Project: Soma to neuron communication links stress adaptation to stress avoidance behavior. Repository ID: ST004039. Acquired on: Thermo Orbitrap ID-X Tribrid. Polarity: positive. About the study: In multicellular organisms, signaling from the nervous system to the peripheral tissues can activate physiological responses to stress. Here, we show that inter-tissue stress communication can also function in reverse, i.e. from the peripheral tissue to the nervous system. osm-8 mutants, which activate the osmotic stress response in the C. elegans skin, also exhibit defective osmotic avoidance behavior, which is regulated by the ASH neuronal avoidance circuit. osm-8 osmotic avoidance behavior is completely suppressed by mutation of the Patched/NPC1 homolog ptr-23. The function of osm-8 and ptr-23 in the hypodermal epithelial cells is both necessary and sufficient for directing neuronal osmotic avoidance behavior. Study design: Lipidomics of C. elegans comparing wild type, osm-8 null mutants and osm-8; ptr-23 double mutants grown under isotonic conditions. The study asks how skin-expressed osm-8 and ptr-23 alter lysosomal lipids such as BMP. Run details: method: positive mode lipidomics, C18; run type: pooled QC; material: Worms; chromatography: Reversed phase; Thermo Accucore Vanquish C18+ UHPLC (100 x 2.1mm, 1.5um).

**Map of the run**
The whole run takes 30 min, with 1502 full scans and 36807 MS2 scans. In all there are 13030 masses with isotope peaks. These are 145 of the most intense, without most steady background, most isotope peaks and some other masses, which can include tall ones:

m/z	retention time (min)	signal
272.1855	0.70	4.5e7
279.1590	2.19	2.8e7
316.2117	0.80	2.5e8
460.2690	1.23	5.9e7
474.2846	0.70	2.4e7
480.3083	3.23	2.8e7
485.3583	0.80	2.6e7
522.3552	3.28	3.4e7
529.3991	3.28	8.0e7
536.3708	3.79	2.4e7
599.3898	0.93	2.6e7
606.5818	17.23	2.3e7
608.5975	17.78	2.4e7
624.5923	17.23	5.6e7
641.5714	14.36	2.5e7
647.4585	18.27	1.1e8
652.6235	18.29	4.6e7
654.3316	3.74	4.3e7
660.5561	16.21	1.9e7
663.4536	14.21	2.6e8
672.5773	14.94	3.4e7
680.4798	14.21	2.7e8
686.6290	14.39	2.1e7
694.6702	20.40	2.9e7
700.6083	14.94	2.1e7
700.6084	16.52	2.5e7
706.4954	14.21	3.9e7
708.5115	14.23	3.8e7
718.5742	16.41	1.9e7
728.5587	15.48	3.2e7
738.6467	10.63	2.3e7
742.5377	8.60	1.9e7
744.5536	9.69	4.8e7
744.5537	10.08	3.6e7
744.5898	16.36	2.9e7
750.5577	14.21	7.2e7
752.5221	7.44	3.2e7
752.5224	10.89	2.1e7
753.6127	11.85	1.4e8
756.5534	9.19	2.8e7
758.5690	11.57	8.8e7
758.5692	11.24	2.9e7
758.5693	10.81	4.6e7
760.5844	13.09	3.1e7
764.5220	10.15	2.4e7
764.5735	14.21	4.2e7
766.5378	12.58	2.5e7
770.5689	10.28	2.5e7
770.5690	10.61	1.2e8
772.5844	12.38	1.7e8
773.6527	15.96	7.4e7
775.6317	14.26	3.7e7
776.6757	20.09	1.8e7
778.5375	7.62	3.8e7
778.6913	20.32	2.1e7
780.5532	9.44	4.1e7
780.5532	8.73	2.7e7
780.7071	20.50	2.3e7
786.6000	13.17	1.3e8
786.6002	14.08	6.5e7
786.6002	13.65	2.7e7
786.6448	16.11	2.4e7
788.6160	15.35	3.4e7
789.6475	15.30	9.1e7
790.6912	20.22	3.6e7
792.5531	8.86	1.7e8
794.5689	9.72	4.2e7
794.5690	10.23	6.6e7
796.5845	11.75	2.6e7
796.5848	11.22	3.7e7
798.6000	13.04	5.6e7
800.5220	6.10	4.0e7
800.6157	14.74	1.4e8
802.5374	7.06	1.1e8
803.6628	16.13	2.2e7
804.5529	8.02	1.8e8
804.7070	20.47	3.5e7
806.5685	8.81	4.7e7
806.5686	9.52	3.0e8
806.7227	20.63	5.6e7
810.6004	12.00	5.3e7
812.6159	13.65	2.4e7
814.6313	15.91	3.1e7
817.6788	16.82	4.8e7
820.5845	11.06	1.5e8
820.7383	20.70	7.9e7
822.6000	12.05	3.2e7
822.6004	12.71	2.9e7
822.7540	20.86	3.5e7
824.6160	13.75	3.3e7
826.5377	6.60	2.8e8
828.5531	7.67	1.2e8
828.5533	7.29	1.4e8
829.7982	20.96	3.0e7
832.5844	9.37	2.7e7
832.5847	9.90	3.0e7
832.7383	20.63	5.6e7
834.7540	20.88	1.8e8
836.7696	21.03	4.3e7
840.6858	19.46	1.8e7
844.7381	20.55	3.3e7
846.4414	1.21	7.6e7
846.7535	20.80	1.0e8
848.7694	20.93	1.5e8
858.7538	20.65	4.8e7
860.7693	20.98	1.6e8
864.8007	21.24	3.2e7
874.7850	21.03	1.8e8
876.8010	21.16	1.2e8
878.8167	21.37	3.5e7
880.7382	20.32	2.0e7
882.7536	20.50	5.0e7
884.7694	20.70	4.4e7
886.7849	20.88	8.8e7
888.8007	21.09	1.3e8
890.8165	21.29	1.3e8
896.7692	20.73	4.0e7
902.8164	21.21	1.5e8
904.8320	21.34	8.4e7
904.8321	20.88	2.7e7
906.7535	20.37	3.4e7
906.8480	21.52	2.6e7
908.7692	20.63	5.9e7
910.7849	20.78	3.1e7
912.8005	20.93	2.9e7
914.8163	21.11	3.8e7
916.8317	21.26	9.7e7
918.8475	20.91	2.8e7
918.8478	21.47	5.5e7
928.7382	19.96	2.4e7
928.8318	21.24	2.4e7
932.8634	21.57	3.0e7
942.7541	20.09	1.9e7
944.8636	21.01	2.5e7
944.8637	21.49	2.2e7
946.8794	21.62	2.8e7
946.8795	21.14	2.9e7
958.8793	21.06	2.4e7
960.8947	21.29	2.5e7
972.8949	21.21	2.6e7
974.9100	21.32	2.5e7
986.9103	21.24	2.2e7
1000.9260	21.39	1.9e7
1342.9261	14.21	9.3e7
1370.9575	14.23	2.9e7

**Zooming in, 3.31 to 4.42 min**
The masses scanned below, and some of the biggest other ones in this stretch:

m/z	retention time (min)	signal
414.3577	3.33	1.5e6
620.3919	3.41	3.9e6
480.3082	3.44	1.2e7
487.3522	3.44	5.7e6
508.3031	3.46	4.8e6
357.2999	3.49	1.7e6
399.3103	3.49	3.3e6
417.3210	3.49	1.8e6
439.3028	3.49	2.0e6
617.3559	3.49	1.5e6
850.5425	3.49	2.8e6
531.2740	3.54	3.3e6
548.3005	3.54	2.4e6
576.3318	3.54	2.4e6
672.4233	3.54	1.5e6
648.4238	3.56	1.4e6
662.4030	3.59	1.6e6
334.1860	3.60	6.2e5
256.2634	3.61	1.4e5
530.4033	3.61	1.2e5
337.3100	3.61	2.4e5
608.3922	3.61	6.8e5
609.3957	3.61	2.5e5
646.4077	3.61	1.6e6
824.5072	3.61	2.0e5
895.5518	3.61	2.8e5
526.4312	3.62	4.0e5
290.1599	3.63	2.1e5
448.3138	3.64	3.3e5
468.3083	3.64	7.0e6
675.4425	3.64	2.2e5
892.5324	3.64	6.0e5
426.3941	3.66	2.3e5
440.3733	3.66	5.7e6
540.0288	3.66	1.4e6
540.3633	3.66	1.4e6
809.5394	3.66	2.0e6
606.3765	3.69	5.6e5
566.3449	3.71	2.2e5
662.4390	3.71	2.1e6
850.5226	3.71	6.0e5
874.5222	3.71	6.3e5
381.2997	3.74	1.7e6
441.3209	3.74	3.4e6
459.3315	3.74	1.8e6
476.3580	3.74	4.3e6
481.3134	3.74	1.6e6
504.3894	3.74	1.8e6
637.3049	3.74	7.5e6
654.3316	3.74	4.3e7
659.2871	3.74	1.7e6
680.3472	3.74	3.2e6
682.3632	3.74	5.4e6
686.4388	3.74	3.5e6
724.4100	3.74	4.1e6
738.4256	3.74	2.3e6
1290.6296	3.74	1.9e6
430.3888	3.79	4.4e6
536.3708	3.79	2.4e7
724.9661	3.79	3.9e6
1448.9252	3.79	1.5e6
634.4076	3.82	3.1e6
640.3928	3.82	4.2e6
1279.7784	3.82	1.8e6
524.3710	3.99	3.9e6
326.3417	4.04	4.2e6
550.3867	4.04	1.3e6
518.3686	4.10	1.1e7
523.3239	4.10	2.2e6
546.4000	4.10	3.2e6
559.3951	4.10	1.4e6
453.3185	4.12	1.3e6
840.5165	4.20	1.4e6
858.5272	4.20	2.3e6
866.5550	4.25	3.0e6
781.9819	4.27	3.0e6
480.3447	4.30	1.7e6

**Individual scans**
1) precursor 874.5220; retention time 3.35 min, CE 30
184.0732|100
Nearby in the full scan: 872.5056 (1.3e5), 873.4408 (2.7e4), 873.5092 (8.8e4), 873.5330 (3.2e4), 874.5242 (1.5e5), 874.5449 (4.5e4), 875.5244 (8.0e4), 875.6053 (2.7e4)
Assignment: Ion formula probably C46H78NNaO11P+. This ion alone may not settle the call. Estimated probability 0.76.

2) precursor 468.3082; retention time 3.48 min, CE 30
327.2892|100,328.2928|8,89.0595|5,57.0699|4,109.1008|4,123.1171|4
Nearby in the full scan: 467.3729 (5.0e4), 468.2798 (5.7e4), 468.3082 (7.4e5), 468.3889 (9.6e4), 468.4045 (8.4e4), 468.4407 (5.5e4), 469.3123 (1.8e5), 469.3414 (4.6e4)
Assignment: [M+H]+ of LPE 17:0, C22H46NO7P (rule-based lipid annotation).
Peak assignments:
- 327.2892 = C20H39O3+
- 123.1171 = C9H15+
- 109.1008 = C8H13+
- 89.0595 = C4H9O2+
- 57.0699 = C4H9+

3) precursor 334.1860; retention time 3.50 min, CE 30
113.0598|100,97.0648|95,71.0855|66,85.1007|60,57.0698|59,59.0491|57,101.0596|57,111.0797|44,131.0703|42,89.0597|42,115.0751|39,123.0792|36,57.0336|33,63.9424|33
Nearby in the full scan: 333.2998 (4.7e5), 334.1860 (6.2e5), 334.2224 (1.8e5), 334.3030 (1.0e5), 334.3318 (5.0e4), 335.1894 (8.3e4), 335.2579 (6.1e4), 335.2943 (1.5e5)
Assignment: Ion formula C15H28NO7+; adduct and structure open. Estimated probability 0.95.
Peak assignments:
- 131.0703 = C6H11O3+
- 115.0751 = C6H11O2+
- 113.0598 = C6H9O2+
- 111.0797 = C7H11O+
- 101.0596 = C5H9O2+
- 97.0648 = C6H9O+
- 89.0597 = C4H9O2+
- 85.1007 = C6H13+
- 71.0855 = C5H11+
- 59.0491 = C3H7O+
- 57.0698 = C4H9+
- 57.0336 = C3H5O+

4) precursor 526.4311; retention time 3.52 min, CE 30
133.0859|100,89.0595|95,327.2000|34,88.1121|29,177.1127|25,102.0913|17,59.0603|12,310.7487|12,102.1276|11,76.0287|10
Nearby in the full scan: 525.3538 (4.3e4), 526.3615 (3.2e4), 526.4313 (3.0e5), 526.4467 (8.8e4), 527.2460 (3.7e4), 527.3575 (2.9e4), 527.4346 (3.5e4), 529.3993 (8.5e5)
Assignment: Ion formula C27H60NO8+; adduct and structure open. Estimated probability 0.99. Class: Organooxygen compounds.
Peak assignments:
- 327.2000 = C14H31O8+

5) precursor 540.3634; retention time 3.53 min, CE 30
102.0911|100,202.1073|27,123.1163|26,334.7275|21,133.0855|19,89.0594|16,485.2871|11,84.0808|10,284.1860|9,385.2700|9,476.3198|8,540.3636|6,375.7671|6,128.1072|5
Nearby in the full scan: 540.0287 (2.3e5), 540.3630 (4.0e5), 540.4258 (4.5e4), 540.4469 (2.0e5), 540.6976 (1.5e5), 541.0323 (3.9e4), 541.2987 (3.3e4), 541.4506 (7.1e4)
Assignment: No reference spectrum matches. No confident formula. Fragments with one fitting formula: 133.0855 C6H13O3+, 128.1072 C7H14NO+, 123.1163 C9H15+, 102.0911 C5H12NO+, 89.0594 C4H9O2+, 84.0808 C5H10N+. The spectrum may be mixed.

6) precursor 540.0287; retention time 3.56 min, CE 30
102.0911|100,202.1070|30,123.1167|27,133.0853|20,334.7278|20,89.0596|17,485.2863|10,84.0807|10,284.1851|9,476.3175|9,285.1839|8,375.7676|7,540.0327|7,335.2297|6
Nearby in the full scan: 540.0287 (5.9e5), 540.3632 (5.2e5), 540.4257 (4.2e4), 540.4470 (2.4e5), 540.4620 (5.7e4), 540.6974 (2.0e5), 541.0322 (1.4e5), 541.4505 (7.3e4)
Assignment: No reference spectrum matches. Candidate ion formulas, none certain: C17H18NO17S+ 0.25. Fragments with one fitting formula: 133.0853 C6H13O3+, 123.1167 C9H15+, 102.0911 C5H12NO+, 89.0596 C4H9O2+, 84.0807 C5H10N+. The spectrum may be mixed.

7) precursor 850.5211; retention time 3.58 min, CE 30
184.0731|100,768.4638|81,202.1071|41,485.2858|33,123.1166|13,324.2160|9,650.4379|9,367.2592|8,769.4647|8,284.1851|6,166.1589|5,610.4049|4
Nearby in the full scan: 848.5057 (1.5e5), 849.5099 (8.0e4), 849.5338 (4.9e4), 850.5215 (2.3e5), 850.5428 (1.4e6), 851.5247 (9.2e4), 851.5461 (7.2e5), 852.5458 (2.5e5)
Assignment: Ion formula probably C46H77NO11P+. A better scan would help confirm this. Estimated probability 0.81. The spectrum may be mixed.
Peak assignments:
- 650.4379 = C33H65NO9P+
- 610.4049 = C30H61NO9P+
- 485.2858 = C22H46O9P+
- 367.2592 = C18H40O5P+
- 324.2160 = C18H30NO4+
- 284.1851 = C15H26NO4+
- 202.1071 = C9H16NO4+
- 184.0731 = C5H15NO4P+
- 166.1589 = C11H20N+
- 123.1166 = C9H15+

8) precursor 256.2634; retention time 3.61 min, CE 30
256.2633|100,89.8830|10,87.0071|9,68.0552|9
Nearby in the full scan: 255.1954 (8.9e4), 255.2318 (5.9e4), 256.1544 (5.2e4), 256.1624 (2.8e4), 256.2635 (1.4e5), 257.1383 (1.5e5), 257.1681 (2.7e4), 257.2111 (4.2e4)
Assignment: Ion formula C16H34NO+; adduct and structure open. May be an in-source fragment.

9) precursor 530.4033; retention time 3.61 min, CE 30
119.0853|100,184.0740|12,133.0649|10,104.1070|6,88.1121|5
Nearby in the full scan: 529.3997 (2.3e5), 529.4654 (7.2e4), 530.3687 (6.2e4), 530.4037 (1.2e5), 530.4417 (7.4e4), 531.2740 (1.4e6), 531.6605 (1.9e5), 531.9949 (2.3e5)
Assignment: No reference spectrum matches. No confident formula. Fragments with one fitting formula: 119.0853 C9H11+, 104.1070 C5H14NO+, 88.1121 C5H14N+. The spectrum may be mixed.

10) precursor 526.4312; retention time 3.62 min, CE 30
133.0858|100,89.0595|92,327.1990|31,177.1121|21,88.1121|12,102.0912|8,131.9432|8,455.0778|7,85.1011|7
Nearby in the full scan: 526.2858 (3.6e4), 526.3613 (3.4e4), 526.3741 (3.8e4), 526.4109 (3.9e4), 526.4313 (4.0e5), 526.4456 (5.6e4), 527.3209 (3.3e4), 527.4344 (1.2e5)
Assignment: Likely formula C27H56O8 ([M+NH4]+, ion C27H60NO8+). Estimated probability 0.97. Class: Organooxygen compounds.
Chance of each structure for C27H56O8 [M+NH4]+:
- CCCCCCCCCCCCCOCCOCCOCCOCCOCCOCCOCCO (19%)
- CCCCCCCCCCCC(C)OCCOCCOCCOCCOCCOCCOCCO (in silico) (10%)
- other (71%)
Peak assignments:
- 85.1011 = C6H13+

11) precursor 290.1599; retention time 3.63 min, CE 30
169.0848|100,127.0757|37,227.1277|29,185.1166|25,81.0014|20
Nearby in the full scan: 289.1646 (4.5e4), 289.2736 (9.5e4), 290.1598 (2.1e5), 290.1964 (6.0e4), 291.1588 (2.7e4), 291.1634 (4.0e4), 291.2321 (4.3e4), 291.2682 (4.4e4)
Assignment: Likely formula C13H20O6 ([M+NH4]+, ion C13H24NO6+). Estimated probability 0.93.
Peak assignments:
- 227.1277 = C12H19O4+
- 185.1166 = C10H17O3+
- 169.0848 = C9H13O3+
- 127.0757 = C7H11O2+

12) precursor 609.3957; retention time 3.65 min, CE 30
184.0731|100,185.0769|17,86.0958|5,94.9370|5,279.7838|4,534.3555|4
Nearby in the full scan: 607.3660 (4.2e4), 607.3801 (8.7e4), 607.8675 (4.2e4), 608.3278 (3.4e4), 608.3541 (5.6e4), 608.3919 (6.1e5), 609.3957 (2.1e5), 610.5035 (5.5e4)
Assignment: Ion formula C30H59NO9P+; adduct and structure open. Estimated probability 0.94. Class: Glycerophospholipids. What was isolated is the M+1 isotope of that ion.

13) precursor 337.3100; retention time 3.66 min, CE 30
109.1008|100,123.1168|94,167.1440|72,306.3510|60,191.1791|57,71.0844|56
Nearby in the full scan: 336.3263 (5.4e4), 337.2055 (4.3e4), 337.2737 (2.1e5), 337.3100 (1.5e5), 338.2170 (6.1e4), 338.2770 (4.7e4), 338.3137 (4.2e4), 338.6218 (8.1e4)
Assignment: Ion formula probably C22H41O2+. Estimated probability 0.77. The spectrum may be mixed.
Chance of each structure for C22H40O2 [M+H]+:
- CC(C)CCCC(C)C1CCC2C(CCCC(=O)O)CCCC12C (5%)
- 2-octylcyclotetradecane-1,3-dione, CCCCCCCCC1C(=O)CCCCCCCCCCCC1=O (5%)
- CC(CCCOC=O)CCC1C(C)CCC2C(C)(C)CCCC12C (in silico) (3%)
- other (87%)
Peak assignments:
- 191.1791 = C14H23+
- 123.1168 = C9H15+
- 109.1008 = C8H13+

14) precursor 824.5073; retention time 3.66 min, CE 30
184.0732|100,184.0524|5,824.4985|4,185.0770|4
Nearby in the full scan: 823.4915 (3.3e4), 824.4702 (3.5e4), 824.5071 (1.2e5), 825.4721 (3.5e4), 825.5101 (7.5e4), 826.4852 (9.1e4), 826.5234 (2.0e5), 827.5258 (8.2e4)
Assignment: Ion formula probably C44H75NO11P+. A better scan would help confirm this. Estimated probability 0.80.
Chance of each structure for C44H74NO11P [M+H]+:
- CCC=CCC=CCC=CCC=CCCCCC(=O)OCC(COP(=O)([O-])OCC[N+](C)(C)C)OC(=O)CC=CCC1C(O)CC(O)C1C=CC(O)CCCCC (6%)
- CCC=CCC=CCC=CCC=CCCCCC(=O)OC(COC(=O)CC=CCC1C(O)CC(O)C1C=CC(O)CCCCC)COP(=O)([O-])OCC[N+](C)(C)C (6%)
- other (88%)
Peak assignments:
- 824.4985 = C44H75NO11P+ precursor
- 184.0732 = C5H15NO4P+

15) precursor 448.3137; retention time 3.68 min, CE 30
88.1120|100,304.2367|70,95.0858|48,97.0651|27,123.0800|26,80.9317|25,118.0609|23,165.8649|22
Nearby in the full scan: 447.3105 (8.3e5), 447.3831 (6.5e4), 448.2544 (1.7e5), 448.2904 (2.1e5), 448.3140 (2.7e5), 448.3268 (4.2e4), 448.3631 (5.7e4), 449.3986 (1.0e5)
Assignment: Ion formula probably C27H43O5+. What was isolated is the M+1 isotope of that ion. The spectrum may be mixed.

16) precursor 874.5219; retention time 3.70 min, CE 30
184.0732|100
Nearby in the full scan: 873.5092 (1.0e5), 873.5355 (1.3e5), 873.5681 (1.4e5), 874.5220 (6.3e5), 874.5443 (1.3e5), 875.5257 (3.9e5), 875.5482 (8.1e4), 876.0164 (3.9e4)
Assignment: Ion formula probably C46H78NNaO11P+. This ion alone may not settle the call. Estimated probability 0.74.

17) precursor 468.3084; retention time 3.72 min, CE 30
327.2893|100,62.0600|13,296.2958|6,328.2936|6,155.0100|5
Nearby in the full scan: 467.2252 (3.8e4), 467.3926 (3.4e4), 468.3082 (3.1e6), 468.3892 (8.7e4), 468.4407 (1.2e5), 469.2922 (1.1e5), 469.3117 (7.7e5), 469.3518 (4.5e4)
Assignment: Fragments are those of a lysophosphatidylethanolamine. Mass fits LPE 17:0, C22H46NO7P, as [M+H]+.
Peak assignments:
- 327.2893 = C20H39O3+
- 155.0100 = C3H8O5P+
- 62.0600 = C2H8NO+

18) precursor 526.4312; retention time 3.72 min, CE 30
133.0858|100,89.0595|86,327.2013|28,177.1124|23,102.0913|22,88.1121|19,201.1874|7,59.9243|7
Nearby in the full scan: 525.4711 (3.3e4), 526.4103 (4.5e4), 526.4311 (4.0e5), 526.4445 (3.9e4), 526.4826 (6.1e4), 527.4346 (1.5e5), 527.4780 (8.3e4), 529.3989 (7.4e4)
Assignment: Ion formula C27H60NO8+; adduct and structure open. Estimated probability 0.99. Class: Organooxygen compounds.
Peak assignments:
- 327.2013 = C14H31O8+

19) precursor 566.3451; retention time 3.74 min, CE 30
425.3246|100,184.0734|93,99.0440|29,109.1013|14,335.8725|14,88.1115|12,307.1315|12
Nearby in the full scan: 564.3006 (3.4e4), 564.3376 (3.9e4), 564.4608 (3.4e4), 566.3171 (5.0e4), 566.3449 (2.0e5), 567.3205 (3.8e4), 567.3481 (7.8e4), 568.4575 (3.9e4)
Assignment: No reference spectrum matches. Candidate ion formulas, none certain: C27H53NO9P+ 0.83; C32H49NNaO6+ 0.14. The first would be C27H52NO9P as [M+H]+. Under C27H53NO9P+: assigned ions: 425.3246 C25H45O5+, 307.1315 C20H19O3+, 184.0734 C5H15NO4P+, 109.1013 C8H13+, 99.0440 C5H7O2+, 88.1115 C5H14N+. Mass differences fit C2H8NO4P to 425.3246.

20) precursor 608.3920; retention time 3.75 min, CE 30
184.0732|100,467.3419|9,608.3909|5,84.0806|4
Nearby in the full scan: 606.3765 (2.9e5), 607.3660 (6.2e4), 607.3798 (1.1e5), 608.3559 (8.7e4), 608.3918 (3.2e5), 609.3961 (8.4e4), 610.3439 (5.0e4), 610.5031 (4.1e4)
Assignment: Ion formula C30H59NO9P+; adduct and structure open. Estimated probability 0.96. Class: Glycerophospholipids.
Peak assignments:
- 608.3909 = C30H59NO9P+ precursor
- 184.0732 = C5H15NO4P+
- 84.0806 = C5H10N+

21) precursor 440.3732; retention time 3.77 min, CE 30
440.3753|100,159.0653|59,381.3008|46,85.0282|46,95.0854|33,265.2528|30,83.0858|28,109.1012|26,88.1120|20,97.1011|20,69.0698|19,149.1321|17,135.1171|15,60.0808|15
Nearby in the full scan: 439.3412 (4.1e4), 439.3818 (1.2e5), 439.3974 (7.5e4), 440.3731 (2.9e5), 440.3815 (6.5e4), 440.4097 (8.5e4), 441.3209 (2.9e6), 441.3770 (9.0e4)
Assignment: [M+H]+ of CAR 19:1, C26H49NO4 (rule-based lipid annotation).
Peak assignments:
- 440.3753 = C26H50NO4+ precursor
- 265.2528 = C18H33O+
- 159.0653 = C7H11O4+
- 149.1321 = C11H17+
- 135.1171 = C10H15+
- 109.1012 = C8H13+
- 97.1011 = C7H13+
- 95.0854 = C7H11+
- 88.1120 = C5H14N+
- 85.0282 = C4H5O2+
- 83.0858 = C6H11+
- 69.0698 = C5H9+
- 60.0808 = C3H10N+

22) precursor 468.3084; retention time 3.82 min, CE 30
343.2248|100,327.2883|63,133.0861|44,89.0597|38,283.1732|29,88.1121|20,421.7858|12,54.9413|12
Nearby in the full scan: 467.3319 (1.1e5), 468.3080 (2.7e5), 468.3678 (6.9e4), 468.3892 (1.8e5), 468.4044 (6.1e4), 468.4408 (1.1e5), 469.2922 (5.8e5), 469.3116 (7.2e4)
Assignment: Ion formula C22H47NO7P+; adduct and structure open. Estimated probability 0.97. Class: Glycerophospholipids.
Peak assignments:
- 343.2248 = C15H36O6P+
- 327.2883 = C20H39O3+
- 133.0861 = C6H13O3+
- 89.0597 = C4H9O2+
- 88.1121 = C5H14N+

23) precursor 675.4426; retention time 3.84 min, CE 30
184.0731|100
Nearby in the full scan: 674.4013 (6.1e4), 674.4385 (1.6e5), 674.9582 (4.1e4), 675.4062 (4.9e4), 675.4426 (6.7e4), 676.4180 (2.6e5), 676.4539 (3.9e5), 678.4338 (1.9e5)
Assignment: Ion formula probably C35H65NO9P+. Estimated probability 0.88. Class: Glycerophospholipids. What was isolated is the M+1 isotope of that ion. The spectrum may be mixed.

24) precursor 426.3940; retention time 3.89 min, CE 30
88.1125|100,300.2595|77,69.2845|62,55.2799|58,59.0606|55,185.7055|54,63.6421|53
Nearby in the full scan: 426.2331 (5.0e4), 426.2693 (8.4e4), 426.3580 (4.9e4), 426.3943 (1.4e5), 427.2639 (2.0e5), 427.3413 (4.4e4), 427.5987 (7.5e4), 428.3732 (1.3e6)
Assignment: Ion formula probably C26H52NO3+. Some main peaks are unassigned, so the spectrum may be mixed. The spectrum may be mixed.

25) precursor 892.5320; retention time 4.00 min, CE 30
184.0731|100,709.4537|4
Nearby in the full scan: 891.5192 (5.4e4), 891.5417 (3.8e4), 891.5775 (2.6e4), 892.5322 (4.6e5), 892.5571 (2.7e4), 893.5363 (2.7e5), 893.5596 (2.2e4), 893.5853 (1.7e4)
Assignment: Ion formula probably C46H80NNaO12P+. This ion alone may not settle the call. Estimated probability 0.66.
Peak assignments:
- 709.4537 = C41H67NaO6P+

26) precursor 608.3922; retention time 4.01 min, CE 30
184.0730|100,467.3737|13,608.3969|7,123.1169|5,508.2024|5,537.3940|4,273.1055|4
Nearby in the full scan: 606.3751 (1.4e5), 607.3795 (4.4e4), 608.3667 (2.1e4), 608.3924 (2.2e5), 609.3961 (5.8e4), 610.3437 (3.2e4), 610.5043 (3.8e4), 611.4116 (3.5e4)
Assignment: Ion formula probably C30H59NO9P+. Estimated probability 0.70.
Peak assignments:
- 608.3969 = C30H59NO9P+ precursor
- 184.0730 = C5H15NO4P+
- 123.1169 = C9H15+

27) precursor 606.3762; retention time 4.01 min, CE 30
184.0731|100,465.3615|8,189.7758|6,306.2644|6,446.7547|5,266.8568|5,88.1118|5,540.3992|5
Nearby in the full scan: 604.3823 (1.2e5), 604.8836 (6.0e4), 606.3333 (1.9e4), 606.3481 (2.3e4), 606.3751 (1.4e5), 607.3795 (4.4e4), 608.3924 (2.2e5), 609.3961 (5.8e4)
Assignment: Ion formula probably C30H57NO9P+. Estimated probability 0.75.
Peak assignments:
- 184.0731 = C5H15NO4P+
- 88.1118 = C5H14N+

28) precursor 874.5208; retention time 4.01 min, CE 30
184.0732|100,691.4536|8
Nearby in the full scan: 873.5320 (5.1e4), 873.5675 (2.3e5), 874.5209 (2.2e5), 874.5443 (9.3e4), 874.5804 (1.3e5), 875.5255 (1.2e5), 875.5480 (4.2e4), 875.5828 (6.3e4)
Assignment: Ion formula probably C46H78NNaO11P+. Estimated probability 0.78. Class: Glycerophospholipids. This ion alone may not settle the call. The spectrum may be mixed.

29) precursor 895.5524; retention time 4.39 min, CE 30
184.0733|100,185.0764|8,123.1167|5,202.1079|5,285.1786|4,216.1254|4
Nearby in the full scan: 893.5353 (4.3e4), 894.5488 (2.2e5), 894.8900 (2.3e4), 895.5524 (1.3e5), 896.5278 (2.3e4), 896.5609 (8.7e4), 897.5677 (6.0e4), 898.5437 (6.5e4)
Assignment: Ion formula probably C48H81NO12P+. What was isolated is the M+1 isotope of that ion. Estimated probability 0.73.

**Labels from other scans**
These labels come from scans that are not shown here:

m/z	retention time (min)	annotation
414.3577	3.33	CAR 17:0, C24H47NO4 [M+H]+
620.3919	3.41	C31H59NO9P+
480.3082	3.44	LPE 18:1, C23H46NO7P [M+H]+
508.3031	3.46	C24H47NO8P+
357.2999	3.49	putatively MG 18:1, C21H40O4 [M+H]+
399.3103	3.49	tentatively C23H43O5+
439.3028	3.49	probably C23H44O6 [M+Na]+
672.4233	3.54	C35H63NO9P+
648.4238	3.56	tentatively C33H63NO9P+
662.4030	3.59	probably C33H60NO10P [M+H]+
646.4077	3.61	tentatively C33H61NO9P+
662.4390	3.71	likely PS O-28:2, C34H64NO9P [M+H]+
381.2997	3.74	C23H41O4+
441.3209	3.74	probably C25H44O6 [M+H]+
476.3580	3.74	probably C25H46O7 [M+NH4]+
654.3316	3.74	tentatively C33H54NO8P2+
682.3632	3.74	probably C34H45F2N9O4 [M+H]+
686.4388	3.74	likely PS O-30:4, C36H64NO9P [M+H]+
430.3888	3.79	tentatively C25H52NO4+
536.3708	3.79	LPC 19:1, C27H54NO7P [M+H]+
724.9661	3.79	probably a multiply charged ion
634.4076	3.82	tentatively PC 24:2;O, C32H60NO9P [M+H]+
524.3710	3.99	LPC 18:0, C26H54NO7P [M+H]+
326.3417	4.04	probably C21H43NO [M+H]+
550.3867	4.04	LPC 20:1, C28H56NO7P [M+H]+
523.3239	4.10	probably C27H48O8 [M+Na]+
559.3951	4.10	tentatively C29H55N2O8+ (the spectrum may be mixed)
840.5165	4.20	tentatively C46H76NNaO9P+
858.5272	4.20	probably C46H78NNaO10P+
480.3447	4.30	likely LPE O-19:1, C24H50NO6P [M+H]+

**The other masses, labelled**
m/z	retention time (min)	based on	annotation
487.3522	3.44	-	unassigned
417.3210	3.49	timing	probably [M+H]+ of the molecule that gives 439.3028 (C23H44O6)
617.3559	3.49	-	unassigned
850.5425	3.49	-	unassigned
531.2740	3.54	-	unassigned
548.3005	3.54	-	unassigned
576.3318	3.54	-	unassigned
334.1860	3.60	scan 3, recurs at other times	C15H28NO7+ (perhaps background, or a peak's tail)
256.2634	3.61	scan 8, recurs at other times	probably C16H34NO+ (perhaps background, or a peak's tail)
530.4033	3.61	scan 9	unassigned
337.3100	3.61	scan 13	tentatively C22H41O2+ (the spectrum may be mixed)
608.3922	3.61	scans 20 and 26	C30H59NO9P+
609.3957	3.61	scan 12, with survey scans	probably an isotope peak of 608.3922
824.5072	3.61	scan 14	tentatively C44H75NO11P+
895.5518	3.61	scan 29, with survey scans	probably an isotope peak of 894.5485
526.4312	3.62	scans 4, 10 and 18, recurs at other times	probably C27H56O8 [M+NH4]+ (perhaps background, or a peak's tail)
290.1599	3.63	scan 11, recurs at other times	probably C13H20O6 [M+NH4]+ (perhaps background, or a peak's tail)
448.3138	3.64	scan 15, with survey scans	probably an isotope peak of 447.3103
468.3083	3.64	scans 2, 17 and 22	LPE 17:0, C22H46NO7P [M+H]+
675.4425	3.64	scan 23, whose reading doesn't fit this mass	unassigned
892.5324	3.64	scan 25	tentatively C46H80NNaO12P+
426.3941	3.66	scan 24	tentatively C26H52NO3+ (the spectrum may be mixed)
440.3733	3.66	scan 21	CAR 19:1, C26H49NO4 [M+H]+
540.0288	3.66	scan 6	unassigned
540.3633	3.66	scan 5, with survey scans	probably an isotope peak of 540.0288
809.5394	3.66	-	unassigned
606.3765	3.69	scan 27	tentatively C30H57NO9P+
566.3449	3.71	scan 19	unassigned
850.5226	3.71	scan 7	tentatively C46H77NO11P+ (the spectrum may be mixed)
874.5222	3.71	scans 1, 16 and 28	tentatively C46H78NNaO11P+
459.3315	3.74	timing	probably [M+H]+ of the molecule that gives 476.3580 (C25H46O7)
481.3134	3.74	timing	probably [M+Na]+ of the molecule that gives 476.3580 (C25H46O7)
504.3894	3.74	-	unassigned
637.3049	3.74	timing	probably [M+H]+ of the molecule that gives 654.3316 (tentatively C33H50O8P2)
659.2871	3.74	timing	probably [M+Na]+ of the molecule that gives 654.3316 (tentatively C33H50O8P2)
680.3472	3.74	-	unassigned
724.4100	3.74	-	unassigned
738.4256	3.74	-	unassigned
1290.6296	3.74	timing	probably [2M+NH4]+ of the molecule that gives 654.3316 (tentatively C33H50O8P2)
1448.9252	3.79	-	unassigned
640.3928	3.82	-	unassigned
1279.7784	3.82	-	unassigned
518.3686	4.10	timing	probably [M+NH4]+ of the molecule that gives 523.3239 (C27H48O8)
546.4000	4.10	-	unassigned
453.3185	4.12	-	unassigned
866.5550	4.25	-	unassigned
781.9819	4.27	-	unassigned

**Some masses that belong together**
- At 3.49 min, 2 masses probably come from one molecule, C23H44O6: 439.3028 [M+Na]+ and 417.3210 [M+H]+.
- At 3.74 min, 3 masses probably come from one molecule, C25H46O7: 476.3580 [M+NH4]+, 459.3315 [M+H]+ and 481.3134 [M+Na]+.
- At 3.74 min, 4 masses probably come from one molecule, C33H50O8P2: 654.3316 [M+NH4]+, 637.3049 [M+H]+, 659.2871 [M+Na]+ and 1290.6296 [2M+NH4]+.
- At 4.10 min, 2 masses probably come from one molecule, C27H48O8: 523.3239 [M+Na]+ and 518.3686 [M+NH4]+.